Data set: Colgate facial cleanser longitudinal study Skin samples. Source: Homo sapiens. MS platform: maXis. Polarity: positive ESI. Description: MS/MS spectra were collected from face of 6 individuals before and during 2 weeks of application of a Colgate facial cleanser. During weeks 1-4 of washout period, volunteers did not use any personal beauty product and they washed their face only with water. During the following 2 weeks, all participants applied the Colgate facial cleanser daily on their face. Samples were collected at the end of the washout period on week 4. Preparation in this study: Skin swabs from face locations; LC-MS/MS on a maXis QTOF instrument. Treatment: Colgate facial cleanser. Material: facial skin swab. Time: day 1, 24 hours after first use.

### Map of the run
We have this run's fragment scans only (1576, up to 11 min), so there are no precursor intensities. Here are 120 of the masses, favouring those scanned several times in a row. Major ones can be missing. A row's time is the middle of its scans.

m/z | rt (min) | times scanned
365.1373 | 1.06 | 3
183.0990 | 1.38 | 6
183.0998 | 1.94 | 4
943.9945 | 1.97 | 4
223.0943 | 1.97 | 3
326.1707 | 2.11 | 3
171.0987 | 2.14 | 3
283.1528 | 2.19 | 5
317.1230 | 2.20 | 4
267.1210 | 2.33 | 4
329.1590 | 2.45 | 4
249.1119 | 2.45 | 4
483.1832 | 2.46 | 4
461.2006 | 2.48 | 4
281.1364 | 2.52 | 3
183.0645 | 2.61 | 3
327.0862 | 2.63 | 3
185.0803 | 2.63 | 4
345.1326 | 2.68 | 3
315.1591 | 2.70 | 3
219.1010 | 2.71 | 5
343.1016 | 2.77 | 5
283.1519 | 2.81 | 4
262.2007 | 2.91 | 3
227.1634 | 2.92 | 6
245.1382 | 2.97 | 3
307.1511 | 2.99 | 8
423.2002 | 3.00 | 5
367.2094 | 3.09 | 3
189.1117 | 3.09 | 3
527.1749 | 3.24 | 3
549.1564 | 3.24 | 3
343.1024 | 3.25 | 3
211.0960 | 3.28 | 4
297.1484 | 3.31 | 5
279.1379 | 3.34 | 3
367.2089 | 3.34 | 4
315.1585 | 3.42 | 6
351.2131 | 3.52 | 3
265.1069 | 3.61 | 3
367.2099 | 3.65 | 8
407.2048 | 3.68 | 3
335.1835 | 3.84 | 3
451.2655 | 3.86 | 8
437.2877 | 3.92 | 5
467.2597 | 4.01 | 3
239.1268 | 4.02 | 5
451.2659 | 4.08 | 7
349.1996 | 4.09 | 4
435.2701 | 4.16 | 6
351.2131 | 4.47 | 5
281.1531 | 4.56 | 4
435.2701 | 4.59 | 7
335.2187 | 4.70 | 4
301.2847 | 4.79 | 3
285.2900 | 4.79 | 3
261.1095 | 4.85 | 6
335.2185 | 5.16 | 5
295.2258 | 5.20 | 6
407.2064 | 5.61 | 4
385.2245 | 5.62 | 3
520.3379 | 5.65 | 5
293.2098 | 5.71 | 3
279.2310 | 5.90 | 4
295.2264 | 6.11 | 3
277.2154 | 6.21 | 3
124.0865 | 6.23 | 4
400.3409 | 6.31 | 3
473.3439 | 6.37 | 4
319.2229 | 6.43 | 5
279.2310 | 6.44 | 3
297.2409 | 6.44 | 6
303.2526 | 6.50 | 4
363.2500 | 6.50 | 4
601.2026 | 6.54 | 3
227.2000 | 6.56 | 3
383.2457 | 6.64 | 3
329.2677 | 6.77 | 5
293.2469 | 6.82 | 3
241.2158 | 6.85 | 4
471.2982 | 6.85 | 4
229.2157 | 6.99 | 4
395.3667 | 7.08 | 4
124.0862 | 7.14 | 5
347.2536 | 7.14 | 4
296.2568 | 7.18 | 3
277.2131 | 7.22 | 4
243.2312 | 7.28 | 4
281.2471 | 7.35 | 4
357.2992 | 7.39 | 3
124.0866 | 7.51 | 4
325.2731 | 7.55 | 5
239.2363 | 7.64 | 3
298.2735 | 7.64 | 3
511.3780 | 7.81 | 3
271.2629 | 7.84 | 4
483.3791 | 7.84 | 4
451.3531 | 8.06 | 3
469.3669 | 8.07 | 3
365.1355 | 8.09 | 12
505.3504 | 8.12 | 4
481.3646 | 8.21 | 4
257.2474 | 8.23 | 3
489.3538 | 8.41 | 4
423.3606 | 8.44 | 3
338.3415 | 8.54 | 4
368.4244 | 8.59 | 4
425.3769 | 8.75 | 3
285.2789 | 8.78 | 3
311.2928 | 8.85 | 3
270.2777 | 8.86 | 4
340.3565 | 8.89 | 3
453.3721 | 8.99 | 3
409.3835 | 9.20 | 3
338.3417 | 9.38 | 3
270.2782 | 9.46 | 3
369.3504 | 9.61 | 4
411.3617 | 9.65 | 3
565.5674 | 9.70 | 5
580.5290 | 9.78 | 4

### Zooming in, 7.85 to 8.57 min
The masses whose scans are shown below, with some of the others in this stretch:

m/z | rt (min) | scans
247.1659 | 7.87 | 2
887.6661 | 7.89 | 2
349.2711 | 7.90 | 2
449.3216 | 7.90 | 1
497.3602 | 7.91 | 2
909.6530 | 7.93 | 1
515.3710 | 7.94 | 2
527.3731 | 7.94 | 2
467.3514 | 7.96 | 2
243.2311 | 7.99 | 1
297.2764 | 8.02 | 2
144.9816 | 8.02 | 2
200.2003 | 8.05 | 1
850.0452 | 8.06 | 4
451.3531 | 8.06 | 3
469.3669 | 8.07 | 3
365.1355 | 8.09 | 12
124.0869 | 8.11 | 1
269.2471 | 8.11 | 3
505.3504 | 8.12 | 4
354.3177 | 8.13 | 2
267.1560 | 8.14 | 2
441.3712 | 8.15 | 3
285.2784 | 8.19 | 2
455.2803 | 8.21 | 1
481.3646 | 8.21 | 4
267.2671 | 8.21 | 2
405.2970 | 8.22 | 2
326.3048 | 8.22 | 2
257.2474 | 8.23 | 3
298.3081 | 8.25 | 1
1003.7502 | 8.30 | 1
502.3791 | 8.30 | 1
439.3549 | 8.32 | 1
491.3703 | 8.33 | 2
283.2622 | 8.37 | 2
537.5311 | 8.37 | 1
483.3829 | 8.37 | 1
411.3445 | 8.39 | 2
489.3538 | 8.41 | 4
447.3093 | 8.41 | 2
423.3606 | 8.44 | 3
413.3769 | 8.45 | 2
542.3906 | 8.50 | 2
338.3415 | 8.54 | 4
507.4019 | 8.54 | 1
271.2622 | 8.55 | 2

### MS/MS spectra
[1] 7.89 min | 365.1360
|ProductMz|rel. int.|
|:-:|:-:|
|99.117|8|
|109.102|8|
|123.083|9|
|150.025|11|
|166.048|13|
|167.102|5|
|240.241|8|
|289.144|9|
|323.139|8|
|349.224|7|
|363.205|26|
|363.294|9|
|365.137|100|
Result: Tentative composition C20H22NaO5+. This scan alone may not settle the call.

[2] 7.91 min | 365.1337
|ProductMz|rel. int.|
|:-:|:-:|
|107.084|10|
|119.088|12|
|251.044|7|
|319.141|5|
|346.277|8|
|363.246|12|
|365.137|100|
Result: Tentative composition C20H22NaO5+. This scan alone may not settle the call.

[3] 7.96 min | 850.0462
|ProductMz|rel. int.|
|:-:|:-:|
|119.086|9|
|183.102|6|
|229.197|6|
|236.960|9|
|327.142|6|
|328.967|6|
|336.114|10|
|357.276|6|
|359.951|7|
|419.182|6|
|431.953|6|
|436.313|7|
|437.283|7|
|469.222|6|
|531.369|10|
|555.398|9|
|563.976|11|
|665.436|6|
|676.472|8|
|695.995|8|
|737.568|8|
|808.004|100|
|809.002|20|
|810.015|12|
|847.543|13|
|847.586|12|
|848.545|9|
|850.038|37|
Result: Losses from the precursor: C3H6 to 808.004. Small ions: 119.086 C9H11+.

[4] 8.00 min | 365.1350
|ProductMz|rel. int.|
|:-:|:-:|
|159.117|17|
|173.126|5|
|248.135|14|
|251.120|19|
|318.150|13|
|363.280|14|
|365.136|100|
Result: Tentative composition C20H22NaO5+. This scan alone may not settle the call.

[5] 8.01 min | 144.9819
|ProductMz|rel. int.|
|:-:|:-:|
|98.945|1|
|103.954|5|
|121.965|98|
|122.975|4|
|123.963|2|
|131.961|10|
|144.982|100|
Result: Likely inorganic or metal-containing ion.

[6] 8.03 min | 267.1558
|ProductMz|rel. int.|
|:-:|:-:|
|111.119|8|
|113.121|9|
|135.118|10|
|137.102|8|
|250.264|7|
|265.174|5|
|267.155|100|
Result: The ion is C13H24NaO4+. This scan alone may not settle the call.

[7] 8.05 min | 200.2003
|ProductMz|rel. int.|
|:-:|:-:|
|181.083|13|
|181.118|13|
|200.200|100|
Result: Tentative composition C12H26NO+.

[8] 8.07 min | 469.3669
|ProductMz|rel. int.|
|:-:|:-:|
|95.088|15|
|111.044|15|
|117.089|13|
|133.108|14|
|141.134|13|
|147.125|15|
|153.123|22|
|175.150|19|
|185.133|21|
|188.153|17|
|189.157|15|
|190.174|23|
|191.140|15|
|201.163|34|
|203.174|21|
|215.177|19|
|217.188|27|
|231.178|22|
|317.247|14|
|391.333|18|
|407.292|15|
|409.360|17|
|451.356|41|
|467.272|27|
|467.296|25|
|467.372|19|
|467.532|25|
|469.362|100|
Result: Losses from the precursor: H2O to 451.356. Small ions: 147.125 C5H15N4O+.

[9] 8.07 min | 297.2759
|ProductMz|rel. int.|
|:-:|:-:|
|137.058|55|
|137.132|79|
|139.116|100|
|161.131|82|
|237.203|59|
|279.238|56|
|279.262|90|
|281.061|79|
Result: The ion is C19H37O2+. This scan alone may not settle the call.

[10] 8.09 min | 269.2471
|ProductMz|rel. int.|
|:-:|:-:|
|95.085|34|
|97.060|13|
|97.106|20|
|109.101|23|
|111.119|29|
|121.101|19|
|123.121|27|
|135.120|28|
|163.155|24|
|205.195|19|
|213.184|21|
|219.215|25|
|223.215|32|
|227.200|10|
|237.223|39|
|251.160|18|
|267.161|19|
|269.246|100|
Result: The ion is C17H33O2+.

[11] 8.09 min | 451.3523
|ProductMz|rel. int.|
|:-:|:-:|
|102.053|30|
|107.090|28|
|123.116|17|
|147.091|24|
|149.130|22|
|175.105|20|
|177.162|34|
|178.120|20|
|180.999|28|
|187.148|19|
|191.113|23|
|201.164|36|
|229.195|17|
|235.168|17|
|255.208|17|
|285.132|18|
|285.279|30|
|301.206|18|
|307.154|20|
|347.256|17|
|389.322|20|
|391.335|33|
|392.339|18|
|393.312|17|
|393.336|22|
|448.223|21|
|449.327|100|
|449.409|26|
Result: The ion is C31H47O2+. This scan alone may not settle the call.

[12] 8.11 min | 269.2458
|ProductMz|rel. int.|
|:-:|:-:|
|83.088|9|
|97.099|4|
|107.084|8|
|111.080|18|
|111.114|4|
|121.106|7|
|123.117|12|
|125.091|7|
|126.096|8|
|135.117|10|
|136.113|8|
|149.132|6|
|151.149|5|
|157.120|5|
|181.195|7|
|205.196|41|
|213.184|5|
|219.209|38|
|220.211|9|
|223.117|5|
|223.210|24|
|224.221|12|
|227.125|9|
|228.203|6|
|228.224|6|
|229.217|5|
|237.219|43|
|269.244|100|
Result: Tentative formulas, best first: C17H33O2+, score 0.55. Under C17H33O2+: peaks explained: 237.219 C16H29O+, 229.217 C14H29O2+, 219.209 C16H27+, 213.184 C13H25O2+, 205.196 C15H25+, 181.195 C13H25+, 135.117 C10H15+, 123.117 C9H15+, 111.080 C7H11O+. Losses from the precursor: CH4O to 237.219, C4H8 to 213.184.

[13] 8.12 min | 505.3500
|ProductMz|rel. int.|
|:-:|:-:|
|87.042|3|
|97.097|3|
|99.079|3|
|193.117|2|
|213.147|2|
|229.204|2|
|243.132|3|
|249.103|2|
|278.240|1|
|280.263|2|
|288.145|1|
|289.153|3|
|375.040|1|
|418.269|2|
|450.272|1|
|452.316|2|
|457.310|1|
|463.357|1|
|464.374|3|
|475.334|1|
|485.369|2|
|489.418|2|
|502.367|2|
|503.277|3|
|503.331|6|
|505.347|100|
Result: Tentative composition C30H49O6+. This scan alone may not settle the call.

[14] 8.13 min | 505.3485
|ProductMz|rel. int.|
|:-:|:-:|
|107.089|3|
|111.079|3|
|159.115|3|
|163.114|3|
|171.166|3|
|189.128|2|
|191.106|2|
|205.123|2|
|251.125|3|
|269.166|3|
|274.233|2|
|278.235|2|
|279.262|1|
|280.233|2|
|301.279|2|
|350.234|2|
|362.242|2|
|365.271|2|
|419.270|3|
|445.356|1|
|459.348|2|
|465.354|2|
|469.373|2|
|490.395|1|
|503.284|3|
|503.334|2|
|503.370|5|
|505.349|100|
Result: Tentative composition C30H49O6+. This scan alone may not settle the call.

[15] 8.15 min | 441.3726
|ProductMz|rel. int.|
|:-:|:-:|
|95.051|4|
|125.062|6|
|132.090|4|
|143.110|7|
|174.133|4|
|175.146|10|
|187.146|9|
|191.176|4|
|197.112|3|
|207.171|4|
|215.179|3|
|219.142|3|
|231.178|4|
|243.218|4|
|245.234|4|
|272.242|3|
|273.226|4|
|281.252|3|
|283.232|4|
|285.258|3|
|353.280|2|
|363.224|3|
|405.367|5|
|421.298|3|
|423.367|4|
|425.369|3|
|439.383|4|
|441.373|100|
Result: Tentative composition C30H49O2+.

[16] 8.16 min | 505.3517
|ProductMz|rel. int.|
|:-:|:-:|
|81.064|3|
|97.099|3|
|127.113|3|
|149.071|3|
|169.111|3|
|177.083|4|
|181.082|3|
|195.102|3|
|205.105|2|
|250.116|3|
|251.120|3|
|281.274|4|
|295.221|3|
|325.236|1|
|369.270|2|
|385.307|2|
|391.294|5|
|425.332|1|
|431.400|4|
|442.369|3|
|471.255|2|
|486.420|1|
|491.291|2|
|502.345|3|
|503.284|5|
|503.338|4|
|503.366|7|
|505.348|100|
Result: Tentative composition C30H49O6+. This scan alone may not settle the call.

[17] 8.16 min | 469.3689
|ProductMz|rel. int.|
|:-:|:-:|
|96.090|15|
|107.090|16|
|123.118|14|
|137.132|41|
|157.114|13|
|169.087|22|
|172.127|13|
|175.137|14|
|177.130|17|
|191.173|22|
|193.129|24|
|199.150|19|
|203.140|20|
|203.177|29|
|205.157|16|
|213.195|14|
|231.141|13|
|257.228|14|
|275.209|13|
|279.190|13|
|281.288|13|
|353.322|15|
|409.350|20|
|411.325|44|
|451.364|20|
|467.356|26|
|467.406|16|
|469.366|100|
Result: Tentative composition C31H49O3+. This scan alone may not settle the call.

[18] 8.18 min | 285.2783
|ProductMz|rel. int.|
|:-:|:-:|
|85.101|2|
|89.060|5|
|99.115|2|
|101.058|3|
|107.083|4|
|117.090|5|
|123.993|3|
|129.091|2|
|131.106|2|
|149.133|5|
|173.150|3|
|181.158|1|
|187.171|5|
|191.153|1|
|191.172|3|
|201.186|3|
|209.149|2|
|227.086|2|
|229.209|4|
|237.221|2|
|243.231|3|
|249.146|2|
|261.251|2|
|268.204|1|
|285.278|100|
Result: Ion C18H37O2+, likely [M+H]+ of C18H36O2; structure open.

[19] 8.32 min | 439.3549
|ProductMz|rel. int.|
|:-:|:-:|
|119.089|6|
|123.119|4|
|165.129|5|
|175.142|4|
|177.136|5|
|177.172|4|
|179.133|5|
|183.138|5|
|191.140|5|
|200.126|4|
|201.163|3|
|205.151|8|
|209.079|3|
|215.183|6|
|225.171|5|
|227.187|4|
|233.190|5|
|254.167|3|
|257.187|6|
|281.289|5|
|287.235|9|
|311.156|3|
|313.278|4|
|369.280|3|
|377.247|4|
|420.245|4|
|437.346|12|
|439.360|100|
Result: The ion is C30H47O2+. This scan alone may not settle the call.

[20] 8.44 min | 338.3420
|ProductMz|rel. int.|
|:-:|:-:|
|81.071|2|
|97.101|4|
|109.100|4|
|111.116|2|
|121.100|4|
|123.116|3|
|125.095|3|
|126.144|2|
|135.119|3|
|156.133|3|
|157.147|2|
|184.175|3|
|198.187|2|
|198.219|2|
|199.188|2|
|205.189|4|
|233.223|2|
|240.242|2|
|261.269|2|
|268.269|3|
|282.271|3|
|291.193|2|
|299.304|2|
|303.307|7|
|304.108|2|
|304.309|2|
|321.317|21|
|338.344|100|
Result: The ion is C22H44NO+.
Annotated peaks: 338.344 C22H44NO+ precursor; 321.317 C22H41O+ loss of NH3; 125.095 C8H13O+; 123.116 C9H15+; 121.100 C9H13+; 111.116 C8H15+; 109.100 C8H13+; 97.101 C7H13+

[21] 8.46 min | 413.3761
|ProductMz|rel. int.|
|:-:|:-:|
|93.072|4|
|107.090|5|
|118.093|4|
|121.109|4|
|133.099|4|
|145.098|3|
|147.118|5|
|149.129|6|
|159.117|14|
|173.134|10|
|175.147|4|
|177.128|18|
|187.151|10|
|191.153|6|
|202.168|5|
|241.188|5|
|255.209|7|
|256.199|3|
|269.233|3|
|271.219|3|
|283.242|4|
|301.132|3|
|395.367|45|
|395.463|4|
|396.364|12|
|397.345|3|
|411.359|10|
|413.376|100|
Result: The ion is C29H49O+.
Candidates for C29H50O2 [M+H-H2O]+, with the chance of each: Ikshusterol, CCC(CCC(C)C1CCC2C3C(O)C=C4CC(O)CCC4(C)C3CCC12C)C(C)C: 11%; none of these: 89%
Annotated peaks: 413.376 C29H49O+ precursor; 397.345 C28H45O+ loss of CH4; 395.367 C29H47+ loss of H2O; 283.242 C21H31+; 255.209 C19H27+; 177.128 C12H17O+; 175.147 C13H19+; 159.117 C12H15+; 147.118 C11H15+

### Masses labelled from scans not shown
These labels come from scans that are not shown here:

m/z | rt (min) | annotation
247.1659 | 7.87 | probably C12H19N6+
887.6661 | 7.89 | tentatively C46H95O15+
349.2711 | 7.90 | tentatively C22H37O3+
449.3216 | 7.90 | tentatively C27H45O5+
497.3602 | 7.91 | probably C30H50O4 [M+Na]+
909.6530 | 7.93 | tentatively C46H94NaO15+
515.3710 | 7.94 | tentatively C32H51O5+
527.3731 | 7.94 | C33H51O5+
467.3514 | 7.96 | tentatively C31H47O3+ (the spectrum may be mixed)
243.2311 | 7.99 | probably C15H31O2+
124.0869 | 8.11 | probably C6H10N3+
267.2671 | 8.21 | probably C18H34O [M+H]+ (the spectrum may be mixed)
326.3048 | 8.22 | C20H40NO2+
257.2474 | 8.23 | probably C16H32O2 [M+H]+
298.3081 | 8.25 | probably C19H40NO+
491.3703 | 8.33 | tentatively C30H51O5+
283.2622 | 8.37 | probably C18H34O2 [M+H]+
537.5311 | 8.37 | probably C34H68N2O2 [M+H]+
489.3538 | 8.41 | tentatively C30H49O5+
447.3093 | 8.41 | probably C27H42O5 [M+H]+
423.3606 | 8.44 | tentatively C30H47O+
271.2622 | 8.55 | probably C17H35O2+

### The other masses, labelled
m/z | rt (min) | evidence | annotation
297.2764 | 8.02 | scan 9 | probably C19H37O2+
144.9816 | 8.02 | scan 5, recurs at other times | probably an inorganic or metal-containing ion (perhaps background, or a peak's tail)
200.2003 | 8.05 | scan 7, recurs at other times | tentatively C12H26NO+ (perhaps background, or a peak's tail)
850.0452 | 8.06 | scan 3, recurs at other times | unlabelled (perhaps background, or a peak's tail)
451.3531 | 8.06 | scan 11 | probably C31H47O2+
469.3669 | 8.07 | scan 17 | tentatively C31H49O3+
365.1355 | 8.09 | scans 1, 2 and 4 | tentatively C20H22NaO5+
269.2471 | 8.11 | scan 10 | probably C17H33O2+
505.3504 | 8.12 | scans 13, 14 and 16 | tentatively C30H49O6+
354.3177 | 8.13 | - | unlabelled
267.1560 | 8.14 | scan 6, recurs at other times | probably C13H24NaO4+ (perhaps background, or a peak's tail)
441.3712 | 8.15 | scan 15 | tentatively C30H49O2+
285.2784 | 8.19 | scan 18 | probably C18H36O2 [M+H]+
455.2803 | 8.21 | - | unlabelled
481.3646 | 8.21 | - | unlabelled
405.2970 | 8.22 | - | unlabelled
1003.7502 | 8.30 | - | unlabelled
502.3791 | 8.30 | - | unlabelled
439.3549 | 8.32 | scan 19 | probably C30H47O2+
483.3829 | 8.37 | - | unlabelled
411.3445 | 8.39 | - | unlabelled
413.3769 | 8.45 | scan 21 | C29H49O+
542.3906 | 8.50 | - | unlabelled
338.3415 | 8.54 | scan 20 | C22H44NO+
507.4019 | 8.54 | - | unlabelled